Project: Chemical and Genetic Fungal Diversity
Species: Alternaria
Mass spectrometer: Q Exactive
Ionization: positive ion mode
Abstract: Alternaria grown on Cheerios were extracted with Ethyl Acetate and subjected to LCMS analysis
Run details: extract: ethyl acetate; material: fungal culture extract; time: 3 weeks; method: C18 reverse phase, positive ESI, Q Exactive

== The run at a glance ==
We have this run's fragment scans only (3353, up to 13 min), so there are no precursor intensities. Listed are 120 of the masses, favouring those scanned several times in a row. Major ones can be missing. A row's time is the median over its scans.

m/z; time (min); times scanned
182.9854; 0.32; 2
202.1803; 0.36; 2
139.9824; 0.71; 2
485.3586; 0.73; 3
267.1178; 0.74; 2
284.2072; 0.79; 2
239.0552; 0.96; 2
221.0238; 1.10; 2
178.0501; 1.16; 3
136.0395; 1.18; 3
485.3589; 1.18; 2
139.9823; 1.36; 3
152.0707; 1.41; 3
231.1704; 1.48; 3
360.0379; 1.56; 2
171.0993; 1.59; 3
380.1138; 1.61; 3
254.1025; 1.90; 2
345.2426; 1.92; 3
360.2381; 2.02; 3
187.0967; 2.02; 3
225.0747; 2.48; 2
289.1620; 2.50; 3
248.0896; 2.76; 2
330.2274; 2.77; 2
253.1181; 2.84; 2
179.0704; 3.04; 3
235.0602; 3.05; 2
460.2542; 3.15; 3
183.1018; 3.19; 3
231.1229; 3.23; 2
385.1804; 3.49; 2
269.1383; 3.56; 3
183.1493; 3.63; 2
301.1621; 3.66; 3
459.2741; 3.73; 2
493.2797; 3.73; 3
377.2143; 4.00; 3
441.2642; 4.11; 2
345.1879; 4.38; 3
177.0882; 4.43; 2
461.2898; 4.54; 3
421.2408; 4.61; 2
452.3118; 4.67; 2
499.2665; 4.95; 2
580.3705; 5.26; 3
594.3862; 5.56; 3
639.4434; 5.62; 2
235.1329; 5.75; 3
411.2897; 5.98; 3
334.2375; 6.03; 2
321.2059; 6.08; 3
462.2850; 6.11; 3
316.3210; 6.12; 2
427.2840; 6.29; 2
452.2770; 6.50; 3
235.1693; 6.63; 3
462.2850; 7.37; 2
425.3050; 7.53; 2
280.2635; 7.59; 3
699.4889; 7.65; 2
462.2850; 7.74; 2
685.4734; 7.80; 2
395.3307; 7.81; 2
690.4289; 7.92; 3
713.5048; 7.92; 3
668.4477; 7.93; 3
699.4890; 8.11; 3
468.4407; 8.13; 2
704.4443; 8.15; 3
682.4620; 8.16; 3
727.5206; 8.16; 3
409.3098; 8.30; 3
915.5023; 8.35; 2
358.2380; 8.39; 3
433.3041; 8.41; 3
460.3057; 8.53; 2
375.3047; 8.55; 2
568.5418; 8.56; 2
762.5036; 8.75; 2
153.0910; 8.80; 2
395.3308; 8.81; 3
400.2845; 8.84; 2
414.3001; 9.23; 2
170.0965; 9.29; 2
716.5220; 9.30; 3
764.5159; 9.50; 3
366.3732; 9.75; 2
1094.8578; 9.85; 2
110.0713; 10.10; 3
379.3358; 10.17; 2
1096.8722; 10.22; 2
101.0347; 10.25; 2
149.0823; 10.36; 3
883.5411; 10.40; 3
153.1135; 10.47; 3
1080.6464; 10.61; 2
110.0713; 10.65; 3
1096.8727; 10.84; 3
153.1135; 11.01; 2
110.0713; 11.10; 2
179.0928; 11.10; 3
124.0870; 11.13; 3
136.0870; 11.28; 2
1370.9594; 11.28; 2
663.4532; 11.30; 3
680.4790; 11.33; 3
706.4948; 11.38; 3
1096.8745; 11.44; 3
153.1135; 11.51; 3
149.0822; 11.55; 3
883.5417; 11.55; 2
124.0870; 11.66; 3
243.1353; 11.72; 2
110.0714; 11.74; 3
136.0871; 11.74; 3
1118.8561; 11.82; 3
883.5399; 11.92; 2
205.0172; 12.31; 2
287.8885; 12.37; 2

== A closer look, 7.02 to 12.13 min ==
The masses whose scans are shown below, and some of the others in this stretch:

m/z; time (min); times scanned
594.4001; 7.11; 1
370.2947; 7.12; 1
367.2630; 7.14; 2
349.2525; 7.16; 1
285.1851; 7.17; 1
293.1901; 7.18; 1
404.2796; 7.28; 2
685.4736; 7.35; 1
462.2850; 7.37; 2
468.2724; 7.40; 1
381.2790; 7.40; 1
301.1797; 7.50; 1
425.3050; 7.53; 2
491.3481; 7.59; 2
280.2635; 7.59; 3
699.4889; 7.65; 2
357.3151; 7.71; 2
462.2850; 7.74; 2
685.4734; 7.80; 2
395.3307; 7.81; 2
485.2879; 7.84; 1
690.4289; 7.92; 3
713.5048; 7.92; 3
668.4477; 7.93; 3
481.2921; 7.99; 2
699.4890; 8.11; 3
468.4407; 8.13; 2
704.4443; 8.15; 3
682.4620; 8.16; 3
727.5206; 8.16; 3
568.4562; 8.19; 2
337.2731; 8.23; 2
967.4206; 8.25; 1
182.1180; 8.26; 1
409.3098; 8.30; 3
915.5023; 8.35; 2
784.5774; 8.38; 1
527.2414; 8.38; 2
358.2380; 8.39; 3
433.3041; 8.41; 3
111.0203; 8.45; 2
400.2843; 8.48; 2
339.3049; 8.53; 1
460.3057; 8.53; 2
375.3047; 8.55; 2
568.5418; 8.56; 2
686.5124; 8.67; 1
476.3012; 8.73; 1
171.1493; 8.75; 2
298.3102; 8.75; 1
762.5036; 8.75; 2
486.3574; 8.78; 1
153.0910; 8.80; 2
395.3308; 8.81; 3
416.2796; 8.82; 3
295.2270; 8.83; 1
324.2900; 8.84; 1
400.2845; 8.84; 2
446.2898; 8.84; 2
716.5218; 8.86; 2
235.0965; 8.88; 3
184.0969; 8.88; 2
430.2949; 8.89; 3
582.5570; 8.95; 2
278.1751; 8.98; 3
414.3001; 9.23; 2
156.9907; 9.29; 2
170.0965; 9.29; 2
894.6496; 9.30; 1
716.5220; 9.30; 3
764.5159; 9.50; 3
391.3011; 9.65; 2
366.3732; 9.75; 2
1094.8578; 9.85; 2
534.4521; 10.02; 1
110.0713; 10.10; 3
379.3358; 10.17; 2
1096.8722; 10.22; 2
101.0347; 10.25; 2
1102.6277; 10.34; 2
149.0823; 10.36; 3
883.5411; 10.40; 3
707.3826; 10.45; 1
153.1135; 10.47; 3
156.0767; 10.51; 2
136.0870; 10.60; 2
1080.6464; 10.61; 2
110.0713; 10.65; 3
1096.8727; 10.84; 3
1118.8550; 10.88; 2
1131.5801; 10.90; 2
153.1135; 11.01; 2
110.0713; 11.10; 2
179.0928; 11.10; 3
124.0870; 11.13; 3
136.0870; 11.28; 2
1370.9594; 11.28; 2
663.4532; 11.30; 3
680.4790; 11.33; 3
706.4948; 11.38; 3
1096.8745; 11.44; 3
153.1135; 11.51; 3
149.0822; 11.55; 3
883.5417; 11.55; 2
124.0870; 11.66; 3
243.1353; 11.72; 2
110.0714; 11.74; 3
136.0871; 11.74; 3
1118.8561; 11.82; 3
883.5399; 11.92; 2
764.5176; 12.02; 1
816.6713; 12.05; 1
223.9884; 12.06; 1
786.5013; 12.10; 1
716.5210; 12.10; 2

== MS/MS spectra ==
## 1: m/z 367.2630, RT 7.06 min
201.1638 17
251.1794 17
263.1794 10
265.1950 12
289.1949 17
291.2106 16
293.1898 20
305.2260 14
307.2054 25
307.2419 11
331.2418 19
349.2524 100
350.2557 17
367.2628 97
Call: The ion is C25H35O2+.

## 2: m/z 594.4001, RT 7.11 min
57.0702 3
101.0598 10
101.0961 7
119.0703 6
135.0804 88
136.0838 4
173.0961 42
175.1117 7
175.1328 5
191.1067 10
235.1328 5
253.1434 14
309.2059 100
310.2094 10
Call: C33H56NO8+; most likely C33H52O8 as [M+NH4]+. No structure assigned.
Chance of each structure for C33H52O8 [M+NH4]+: CCCCOCCOCC(O)COc1ccc(C(C)(C)c2ccc(OCC(O)COCCOCCCC)cc2)cc1 (in silico): 0.21; other: 0.79

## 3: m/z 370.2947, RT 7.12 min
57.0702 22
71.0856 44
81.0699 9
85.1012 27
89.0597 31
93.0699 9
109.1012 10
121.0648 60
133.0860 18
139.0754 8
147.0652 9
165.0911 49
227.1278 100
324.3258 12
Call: C21H40NO4+; most likely C21H36O4 as [M+NH4]+. No structure assigned.

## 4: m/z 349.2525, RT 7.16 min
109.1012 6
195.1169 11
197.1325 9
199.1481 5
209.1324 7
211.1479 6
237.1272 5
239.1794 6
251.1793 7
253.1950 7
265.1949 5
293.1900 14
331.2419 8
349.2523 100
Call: Ion formula probably C25H33O+.

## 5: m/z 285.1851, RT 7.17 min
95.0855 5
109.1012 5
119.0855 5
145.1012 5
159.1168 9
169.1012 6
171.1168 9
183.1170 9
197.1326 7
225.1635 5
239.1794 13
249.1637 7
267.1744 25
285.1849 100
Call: The ion is C19H25O2+.

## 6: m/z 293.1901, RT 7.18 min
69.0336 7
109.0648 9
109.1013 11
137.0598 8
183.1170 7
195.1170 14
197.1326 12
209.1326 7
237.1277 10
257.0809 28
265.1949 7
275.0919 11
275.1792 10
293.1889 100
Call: Ion formula probably C21H25O+.
Chance of each structure for C21H26O2 [M+H-H2O]+: Gestodene, C#CC1(O)C=CC2C3CCC4=CC(=O)CCC4C3CCC21CC: 0.10; other: 0.90

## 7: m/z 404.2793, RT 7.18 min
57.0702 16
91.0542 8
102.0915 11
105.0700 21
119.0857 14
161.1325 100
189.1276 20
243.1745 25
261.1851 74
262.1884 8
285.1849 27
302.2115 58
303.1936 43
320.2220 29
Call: Ion formula probably C24H38NO4+. This ion alone may not settle the call.

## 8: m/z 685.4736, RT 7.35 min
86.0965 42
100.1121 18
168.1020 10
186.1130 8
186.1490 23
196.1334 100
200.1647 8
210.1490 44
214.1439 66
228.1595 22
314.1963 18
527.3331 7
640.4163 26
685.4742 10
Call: The ion is C35H65N4O9+.

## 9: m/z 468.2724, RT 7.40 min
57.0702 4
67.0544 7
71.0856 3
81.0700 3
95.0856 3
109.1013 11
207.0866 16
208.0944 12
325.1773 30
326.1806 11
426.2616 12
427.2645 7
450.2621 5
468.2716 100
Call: Assigned product ions: 426.2616 C19H41NO7P+, 325.1773 C14H30O6P+, 109.1013 C8H13+, 67.0544 C5H7+. Formula only (level 4): C21H42NO8P, [M+H]+.

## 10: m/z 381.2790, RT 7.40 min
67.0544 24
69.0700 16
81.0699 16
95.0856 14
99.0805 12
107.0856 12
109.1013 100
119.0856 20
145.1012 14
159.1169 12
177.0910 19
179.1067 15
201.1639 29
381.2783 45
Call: C26H37O2+; most likely C26H40O4 as [M+H-2H2O]+. No structure assigned. Class: Prenol lipids.
Chance of each structure for C26H40O4 [M+H-2H2O]+: COC1CC2C(C)(CCC23OC(C=C(C)C)CC3C)CC2C3C1=COC3CC2(C)O: 0.11; other: 0.89

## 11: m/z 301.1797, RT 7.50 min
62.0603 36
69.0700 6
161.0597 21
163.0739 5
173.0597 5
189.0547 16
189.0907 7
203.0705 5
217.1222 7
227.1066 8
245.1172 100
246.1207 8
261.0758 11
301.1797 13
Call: Peaks explained: 245.1172 C15H17O3+, 189.0547 C11H9O3+, 161.0597 C10H9O2+. Tentatively CCCC=CC=Cc1c(O)cc(C=CC(C)C)c(O)c1C=O (C19H24O3, [M+H]+).
Chance of each structure for C19H24O3 [M+H]+: CCCC=CC=Cc1c(O)cc(C=CC(C)C)c(O)c1C=O: 0.64; other: 0.36

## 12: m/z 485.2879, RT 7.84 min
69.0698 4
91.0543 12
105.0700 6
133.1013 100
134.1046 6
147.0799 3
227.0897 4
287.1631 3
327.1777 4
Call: C29H40O6, [M+H]+: CCCc1ccc(C2OC(C(O)CO)C3OC(c4ccc(CCC)cc4)OC(CCC)C3O2)cc1 or an isomer (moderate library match).

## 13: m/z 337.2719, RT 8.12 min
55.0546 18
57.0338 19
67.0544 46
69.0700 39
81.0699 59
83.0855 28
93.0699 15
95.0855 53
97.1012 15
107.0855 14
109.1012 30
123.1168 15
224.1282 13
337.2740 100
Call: A weak lead: MG 18:2, C21H38O4, [M+H-H2O]+.

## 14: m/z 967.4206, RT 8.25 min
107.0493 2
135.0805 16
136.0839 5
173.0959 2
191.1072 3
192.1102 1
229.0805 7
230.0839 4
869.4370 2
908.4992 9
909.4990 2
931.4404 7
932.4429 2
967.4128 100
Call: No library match. No formula scored well. Small ions: 135.0805 C9H11O+, 107.0493 C7H7O+.

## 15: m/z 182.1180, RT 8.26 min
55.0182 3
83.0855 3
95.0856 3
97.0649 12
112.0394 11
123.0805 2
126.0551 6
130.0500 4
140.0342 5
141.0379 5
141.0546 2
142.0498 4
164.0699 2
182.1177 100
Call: The ion is C10H16NO2+.

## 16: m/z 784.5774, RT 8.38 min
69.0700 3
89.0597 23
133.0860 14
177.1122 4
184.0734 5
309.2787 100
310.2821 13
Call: C40H82NO13+; most likely C40H78O13 as [M+NH4]+. No structure assigned.
Chance of each structure for C40H78O13 [M+NH4]+: CCCCCCCCC=CCCCCCCCC(=O)OCCOCCOCCOCCOCCOCCOCCOCCOCCOCCOCCO (in silico): 0.20; other: 0.80

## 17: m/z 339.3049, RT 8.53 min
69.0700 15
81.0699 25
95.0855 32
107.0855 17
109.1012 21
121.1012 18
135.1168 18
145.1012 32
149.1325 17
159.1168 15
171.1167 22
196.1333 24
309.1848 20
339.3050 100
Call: The ion is C25H39+. This ion alone may not settle the call.

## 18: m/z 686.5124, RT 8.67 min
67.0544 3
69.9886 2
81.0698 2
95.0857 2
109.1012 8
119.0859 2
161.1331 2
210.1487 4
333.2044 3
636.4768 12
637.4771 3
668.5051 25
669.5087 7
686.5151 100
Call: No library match. Ranked ion formulas (unconfirmed): C45H68NO4+ 0.43. Small ions: 161.1331 C12H17+, 109.1012 C8H13+, 95.0857 C7H11+, 81.0698 C6H9+, 67.0544 C5H7+.

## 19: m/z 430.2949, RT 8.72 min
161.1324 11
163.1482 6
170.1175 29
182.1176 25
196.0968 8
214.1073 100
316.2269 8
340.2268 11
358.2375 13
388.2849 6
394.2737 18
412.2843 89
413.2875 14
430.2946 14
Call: C26H39NO4, [M+H]+, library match (level 2). SMILES CCC(C)c1c(O)c(C(=O)C2C3C(C)CC(C)CC3C=CC2C2(C)OC2C)c(O)n1C

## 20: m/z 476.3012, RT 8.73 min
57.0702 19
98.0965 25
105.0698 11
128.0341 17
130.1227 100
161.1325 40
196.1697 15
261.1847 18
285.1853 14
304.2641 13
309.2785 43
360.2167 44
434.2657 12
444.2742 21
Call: C27H42NO6+; most likely C27H41NO6 as [M+H]+. No structure assigned.

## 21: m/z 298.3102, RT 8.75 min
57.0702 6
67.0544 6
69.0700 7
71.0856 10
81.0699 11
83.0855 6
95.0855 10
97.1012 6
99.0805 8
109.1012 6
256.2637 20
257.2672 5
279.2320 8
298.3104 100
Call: The ion is C19H40NO+.

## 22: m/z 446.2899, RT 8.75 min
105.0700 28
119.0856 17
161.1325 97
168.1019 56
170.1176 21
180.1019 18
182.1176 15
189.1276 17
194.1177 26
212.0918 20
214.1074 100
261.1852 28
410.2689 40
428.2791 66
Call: Assigned ions: 428.2791 C26H38NO4+, 214.1074 C10H16NO4+, 168.1019 C9H14NO2+, 161.1325 C12H17+. The ion is C26H40NO5+.

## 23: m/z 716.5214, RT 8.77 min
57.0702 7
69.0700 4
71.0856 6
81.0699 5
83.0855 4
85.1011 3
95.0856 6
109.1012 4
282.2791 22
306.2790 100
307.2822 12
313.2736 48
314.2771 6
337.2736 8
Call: The ion is C39H75NO8P+.

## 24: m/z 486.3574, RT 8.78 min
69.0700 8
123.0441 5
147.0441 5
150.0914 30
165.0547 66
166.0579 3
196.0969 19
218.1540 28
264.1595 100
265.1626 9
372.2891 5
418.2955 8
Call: The ion is C30H48NO4+.

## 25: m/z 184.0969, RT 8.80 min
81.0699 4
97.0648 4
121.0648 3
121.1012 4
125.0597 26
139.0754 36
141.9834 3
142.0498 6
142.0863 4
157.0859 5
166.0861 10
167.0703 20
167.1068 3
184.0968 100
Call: C9H14NO3+; most likely C9H13NO3 as [M+H]+. No structure assigned.
Chance of each structure for C9H13NO3 [M+H]+: 3-Aipta, CC(=O)C1=C(O)C(C(C)C)NC1=O: 0.15; other: 0.85

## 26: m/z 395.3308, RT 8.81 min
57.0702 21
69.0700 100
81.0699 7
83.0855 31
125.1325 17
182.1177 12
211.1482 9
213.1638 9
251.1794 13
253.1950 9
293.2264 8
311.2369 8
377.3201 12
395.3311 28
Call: Peaks explained: 83.0855 C6H11+, 69.0700 C5H9+, 57.0702 C4H9+. The ion is C28H43O+.

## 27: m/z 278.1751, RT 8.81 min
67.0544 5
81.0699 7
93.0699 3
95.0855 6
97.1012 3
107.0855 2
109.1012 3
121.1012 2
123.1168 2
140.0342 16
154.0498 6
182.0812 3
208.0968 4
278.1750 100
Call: C16H24NO3+; most likely C16H23NO3 as [M+H]+. No structure assigned.
Chance of each structure for C16H23NO3 [M+H]+: Cordypyridone B, C=CC1(C)CC(C)CC(C)C1c1c(O)ccn(O)c1=O: 0.33; CC1CC(C)C2c3c(ccn(O)c3=O)OC(C)C2(C)C1: 0.16; C=CCC1CC(C)CC(C)C1c1c(O)ccn(O)c1=O: 0.12; Hypocrellutin A, CC1CC(C)C2c3c(ccn(O)c3=O)OC(C)(C1)C2C: 0.10; other: 0.29

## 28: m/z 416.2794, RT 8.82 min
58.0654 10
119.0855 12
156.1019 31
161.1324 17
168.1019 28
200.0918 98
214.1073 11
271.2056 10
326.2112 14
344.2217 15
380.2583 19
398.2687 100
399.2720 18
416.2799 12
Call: Level 3: related to the [M+H]+ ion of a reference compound, CCC(C)c1c(O)c(C(=O)C2C3C(C)CC(C)CC3C=CC2C2(C)OC2C)c(O)n1C, with -CH2 (-14.0157 Da). Ion C25H38NO4+, neutral C25H37NO4. Suggests one CH2 fewer (demethylated form or lower homolog). Treat the relationship as a lead only.

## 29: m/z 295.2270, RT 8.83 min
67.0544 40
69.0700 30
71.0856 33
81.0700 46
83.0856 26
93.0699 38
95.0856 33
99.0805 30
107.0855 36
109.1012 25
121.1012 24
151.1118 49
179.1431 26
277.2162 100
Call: The ion is C18H31O3+. Possibly formed in the source.

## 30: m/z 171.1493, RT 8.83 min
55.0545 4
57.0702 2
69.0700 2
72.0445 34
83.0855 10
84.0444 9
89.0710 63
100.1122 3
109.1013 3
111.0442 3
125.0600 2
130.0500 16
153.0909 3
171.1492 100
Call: Assigned ions: 89.0710 C3H9N2O+, 72.0445 C3H6NO+. C9H19N2O+; most likely C9H18N2O as [M+H]+. No structure assigned.
Chance of each structure for C9H18N2O [M+H]+: 3-Cyclohexyl-1,1-dimethylurea, CN(C)C(=O)NC1CCCCC1: 0.14; other: 0.86

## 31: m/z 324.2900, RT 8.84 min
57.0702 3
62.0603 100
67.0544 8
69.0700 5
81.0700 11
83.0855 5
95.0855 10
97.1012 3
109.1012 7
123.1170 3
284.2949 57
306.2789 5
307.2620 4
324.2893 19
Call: Level 3: NAE 18:2 | C20H37NO2 | [M+H]+. The chain is known only by its carbons and double bonds.

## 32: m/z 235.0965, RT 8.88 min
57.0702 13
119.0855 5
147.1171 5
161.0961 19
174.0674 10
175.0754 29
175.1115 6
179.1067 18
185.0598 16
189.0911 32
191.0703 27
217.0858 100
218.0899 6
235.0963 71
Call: C13H15O4+; most likely C13H14O4 as [M+H]+. No structure assigned.

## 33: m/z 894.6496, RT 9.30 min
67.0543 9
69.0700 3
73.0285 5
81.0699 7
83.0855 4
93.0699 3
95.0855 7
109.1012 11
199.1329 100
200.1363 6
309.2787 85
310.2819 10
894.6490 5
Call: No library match. No formula scored well. Small ions: 109.1012 C8H13+, 95.0855 C7H11+, 81.0699 C6H9+, 67.0543 C5H7+.

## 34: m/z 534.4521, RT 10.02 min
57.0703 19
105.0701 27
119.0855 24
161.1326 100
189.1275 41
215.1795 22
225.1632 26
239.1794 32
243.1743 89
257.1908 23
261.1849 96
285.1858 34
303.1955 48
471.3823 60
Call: Assigned product ions: 261.1849 C17H25O2+, 161.1326 C12H17+. C33H60NO4+; most likely C33H56O4 as [M+NH4]+. No structure assigned.

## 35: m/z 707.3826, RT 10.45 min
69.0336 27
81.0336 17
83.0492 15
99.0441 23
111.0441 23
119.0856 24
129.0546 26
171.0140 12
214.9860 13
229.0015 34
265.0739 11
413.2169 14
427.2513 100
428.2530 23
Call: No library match. Ranked ion formulas (unconfirmed): C38H59O10S+ 0.66. The first would be C38H58O10S as [M+H]+. Assuming C38H59O10S+: fragments: 427.2513 C23H39O5S+, 229.0015 C5H9O8S+, 129.0546 C6H9O3+, 69.0336 C4H5O+.

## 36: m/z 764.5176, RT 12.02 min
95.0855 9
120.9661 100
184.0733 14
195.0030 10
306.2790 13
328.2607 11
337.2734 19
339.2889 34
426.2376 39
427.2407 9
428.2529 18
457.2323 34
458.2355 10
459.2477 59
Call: Peaks explained: 459.2477 C21H41NaO7P+, 457.2323 C21H39NaO7P+, 428.2529 C20H40NNaO5P+, 426.2376 C20H38NNaO5P+, 339.2889 C21H39O3+, 337.2734 C21H37O3+. Ion formula probably C41H76NNaO8P+.

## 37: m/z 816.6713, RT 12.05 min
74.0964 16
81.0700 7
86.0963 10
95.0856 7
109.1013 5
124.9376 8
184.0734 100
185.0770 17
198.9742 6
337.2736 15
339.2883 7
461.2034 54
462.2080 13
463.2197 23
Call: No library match. No formula scored well. Small ions: 109.1013 C8H13+, 95.0856 C7H11+, 86.0963 C5H12N+, 81.0700 C6H9+, 74.0964 C4H12N+.

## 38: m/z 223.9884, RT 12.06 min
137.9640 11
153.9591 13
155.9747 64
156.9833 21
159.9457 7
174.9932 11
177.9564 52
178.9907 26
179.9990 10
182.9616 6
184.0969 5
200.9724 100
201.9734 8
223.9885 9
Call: Likely inorganic or metal-containing ion.

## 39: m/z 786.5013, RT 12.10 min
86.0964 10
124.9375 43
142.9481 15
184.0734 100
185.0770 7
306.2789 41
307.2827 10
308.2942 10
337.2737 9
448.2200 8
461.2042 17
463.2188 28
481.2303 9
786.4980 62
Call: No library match. No formula scored well. Small ions: 86.0964 C5H12N+.

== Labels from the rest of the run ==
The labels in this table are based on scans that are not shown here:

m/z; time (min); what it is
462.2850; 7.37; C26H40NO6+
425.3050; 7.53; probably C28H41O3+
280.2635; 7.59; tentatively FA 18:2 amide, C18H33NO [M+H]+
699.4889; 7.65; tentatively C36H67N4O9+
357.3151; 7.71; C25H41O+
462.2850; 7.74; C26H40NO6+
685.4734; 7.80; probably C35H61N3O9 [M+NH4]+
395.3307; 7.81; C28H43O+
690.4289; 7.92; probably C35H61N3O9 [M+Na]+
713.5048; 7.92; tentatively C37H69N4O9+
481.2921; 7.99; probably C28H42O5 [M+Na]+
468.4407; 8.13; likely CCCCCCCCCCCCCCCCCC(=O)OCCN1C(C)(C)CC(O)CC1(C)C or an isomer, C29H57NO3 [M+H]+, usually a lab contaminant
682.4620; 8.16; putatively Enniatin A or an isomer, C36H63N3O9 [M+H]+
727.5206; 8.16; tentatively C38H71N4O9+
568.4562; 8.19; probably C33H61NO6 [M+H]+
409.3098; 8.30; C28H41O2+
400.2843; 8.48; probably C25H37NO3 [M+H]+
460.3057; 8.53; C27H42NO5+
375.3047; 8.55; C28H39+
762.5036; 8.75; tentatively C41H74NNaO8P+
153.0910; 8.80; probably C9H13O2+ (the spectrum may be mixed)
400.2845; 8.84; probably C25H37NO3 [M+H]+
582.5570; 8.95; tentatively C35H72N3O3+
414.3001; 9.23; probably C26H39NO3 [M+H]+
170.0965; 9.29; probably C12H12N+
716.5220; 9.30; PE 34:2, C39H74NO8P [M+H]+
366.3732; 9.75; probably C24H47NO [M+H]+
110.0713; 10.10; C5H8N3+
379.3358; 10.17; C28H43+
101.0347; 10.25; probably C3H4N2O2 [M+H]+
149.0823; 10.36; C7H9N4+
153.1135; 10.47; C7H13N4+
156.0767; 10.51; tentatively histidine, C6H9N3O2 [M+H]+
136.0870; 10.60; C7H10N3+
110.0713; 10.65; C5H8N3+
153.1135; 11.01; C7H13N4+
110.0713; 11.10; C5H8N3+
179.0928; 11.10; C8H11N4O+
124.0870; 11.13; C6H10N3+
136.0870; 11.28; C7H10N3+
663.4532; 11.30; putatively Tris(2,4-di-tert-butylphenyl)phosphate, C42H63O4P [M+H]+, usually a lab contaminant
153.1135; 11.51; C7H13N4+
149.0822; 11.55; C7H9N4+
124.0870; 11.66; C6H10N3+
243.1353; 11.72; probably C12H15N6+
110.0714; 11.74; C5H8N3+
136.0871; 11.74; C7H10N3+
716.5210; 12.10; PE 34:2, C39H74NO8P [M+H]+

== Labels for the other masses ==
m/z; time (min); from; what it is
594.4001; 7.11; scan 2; probably C33H52O8 [M+NH4]+
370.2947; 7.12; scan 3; probably C21H36O4 [M+NH4]+
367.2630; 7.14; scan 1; C25H35O2+
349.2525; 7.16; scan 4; tentatively C25H33O+
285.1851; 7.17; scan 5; C19H25O2+
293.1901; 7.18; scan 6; tentatively C21H25O+
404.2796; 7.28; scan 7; tentatively C24H38NO4+
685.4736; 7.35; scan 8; C35H65N4O9+
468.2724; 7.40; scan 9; probably C21H42NO8P [M+H]+
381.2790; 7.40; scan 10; probably C26H40O4 [M+H-2H2O]+
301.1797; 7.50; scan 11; tentatively CCCC=CC=Cc1c(O)cc(C=CC(C)C)c(O)c1C=O, C19H24O3 [M+H]+
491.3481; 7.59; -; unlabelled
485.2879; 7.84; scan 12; tentatively CCCc1ccc(C2OC(C(O)CO)C3OC(c4ccc(CCC)cc4)OC(CCC)C3O2)cc1 or an isomer, C29H40O6 [M+H]+
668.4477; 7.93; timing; probably [M+H]+ of the molecule that gives 690.4289 (C35H61N3O9)
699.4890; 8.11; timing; probably [M+NH4]+ of the molecule that gives 682.4620 (putatively Enniatin A or an isomer)
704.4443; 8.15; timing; probably [M+Na]+ of the molecule that gives 682.4620 (putatively Enniatin A or an isomer)
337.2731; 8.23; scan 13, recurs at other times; tentatively MG 18:2, C21H38O4 [M+H-H2O]+ (perhaps background, or a peak's tail)
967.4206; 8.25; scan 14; unlabelled
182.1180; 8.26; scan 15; C10H16NO2+
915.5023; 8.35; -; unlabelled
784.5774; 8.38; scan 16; probably C40H78O13 [M+NH4]+
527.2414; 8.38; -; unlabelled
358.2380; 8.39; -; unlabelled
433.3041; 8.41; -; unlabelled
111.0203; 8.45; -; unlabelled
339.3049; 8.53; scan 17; probably C25H39+
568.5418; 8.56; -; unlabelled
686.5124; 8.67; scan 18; unlabelled
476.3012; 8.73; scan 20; probably C27H41NO6 [M+H]+
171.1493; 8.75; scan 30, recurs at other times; probably C9H18N2O [M+H]+ (perhaps background, or a peak's tail)
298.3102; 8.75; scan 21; C19H40NO+
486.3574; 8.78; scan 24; C30H48NO4+
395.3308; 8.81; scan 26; C28H43O+
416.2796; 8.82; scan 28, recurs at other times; probably C25H37NO4 [M+H]+ (perhaps background, or a peak's tail)
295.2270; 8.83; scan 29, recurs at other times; C18H31O3+ (perhaps background, or a peak's tail)
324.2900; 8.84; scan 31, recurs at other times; NAE 18:2, C20H37NO2 [M+H]+ (perhaps background, or a peak's tail)
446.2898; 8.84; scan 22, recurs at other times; C26H40NO5+ (perhaps background, or a peak's tail)
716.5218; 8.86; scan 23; C39H75NO8P+
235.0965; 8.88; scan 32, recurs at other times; probably C13H14O4 [M+H]+ (perhaps background, or a peak's tail)
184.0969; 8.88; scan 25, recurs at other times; probably C9H13NO3 [M+H]+ (perhaps background, or a peak's tail)
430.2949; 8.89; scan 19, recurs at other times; putatively CCC(C)c1c(O)c(C(=O)C2C3C(C)CC(C)CC3C=CC2C2(C)OC2C)c(O)n1C, C26H39NO4 [M+H]+ (perhaps background, or a peak's tail)
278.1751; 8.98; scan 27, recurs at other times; probably C16H23NO3 [M+H]+ (perhaps background, or a peak's tail)
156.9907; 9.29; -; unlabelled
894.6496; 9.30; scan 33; unlabelled
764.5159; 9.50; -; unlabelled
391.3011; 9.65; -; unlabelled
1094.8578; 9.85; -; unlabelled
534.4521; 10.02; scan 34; probably C33H56O4 [M+NH4]+
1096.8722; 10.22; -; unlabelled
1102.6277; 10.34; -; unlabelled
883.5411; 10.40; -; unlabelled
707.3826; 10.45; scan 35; unlabelled
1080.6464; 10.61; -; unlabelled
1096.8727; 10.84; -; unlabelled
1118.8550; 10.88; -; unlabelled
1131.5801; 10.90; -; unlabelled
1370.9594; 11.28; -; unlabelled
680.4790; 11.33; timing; probably [M+NH4]+ of the molecule that gives 663.4532 (putatively Tris(2,4-di-tert-butylphenyl)phosphate), usually a lab contaminant
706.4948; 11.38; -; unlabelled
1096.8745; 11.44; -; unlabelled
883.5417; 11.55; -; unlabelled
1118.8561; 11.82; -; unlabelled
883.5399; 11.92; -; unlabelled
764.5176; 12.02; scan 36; tentatively C41H76NNaO8P+
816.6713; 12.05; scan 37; unlabelled
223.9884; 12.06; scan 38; probably an inorganic or metal-containing ion
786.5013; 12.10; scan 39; unlabelled

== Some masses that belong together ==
- At 7.92 min, 2 masses probably come from one molecule, C35H61N3O9: 690.4289 [M+Na]+ and 668.4477 [M+H]+.
- At 8.16 min, 3 masses probably come from one molecule, putatively Enniatin A or an isomer (C36H63N3O9): 682.4620 [M+H]+, 704.4443 [M+Na]+ and 699.4890 [M+NH4]+.
- At 11.30 min, 2 masses probably come from one molecule, putatively Tris(2,4-di-tert-butylphenyl)phosphate (C42H63O4P), usually a lab contaminant: 663.4532 [M+H]+ and 680.4790 [M+NH4]+.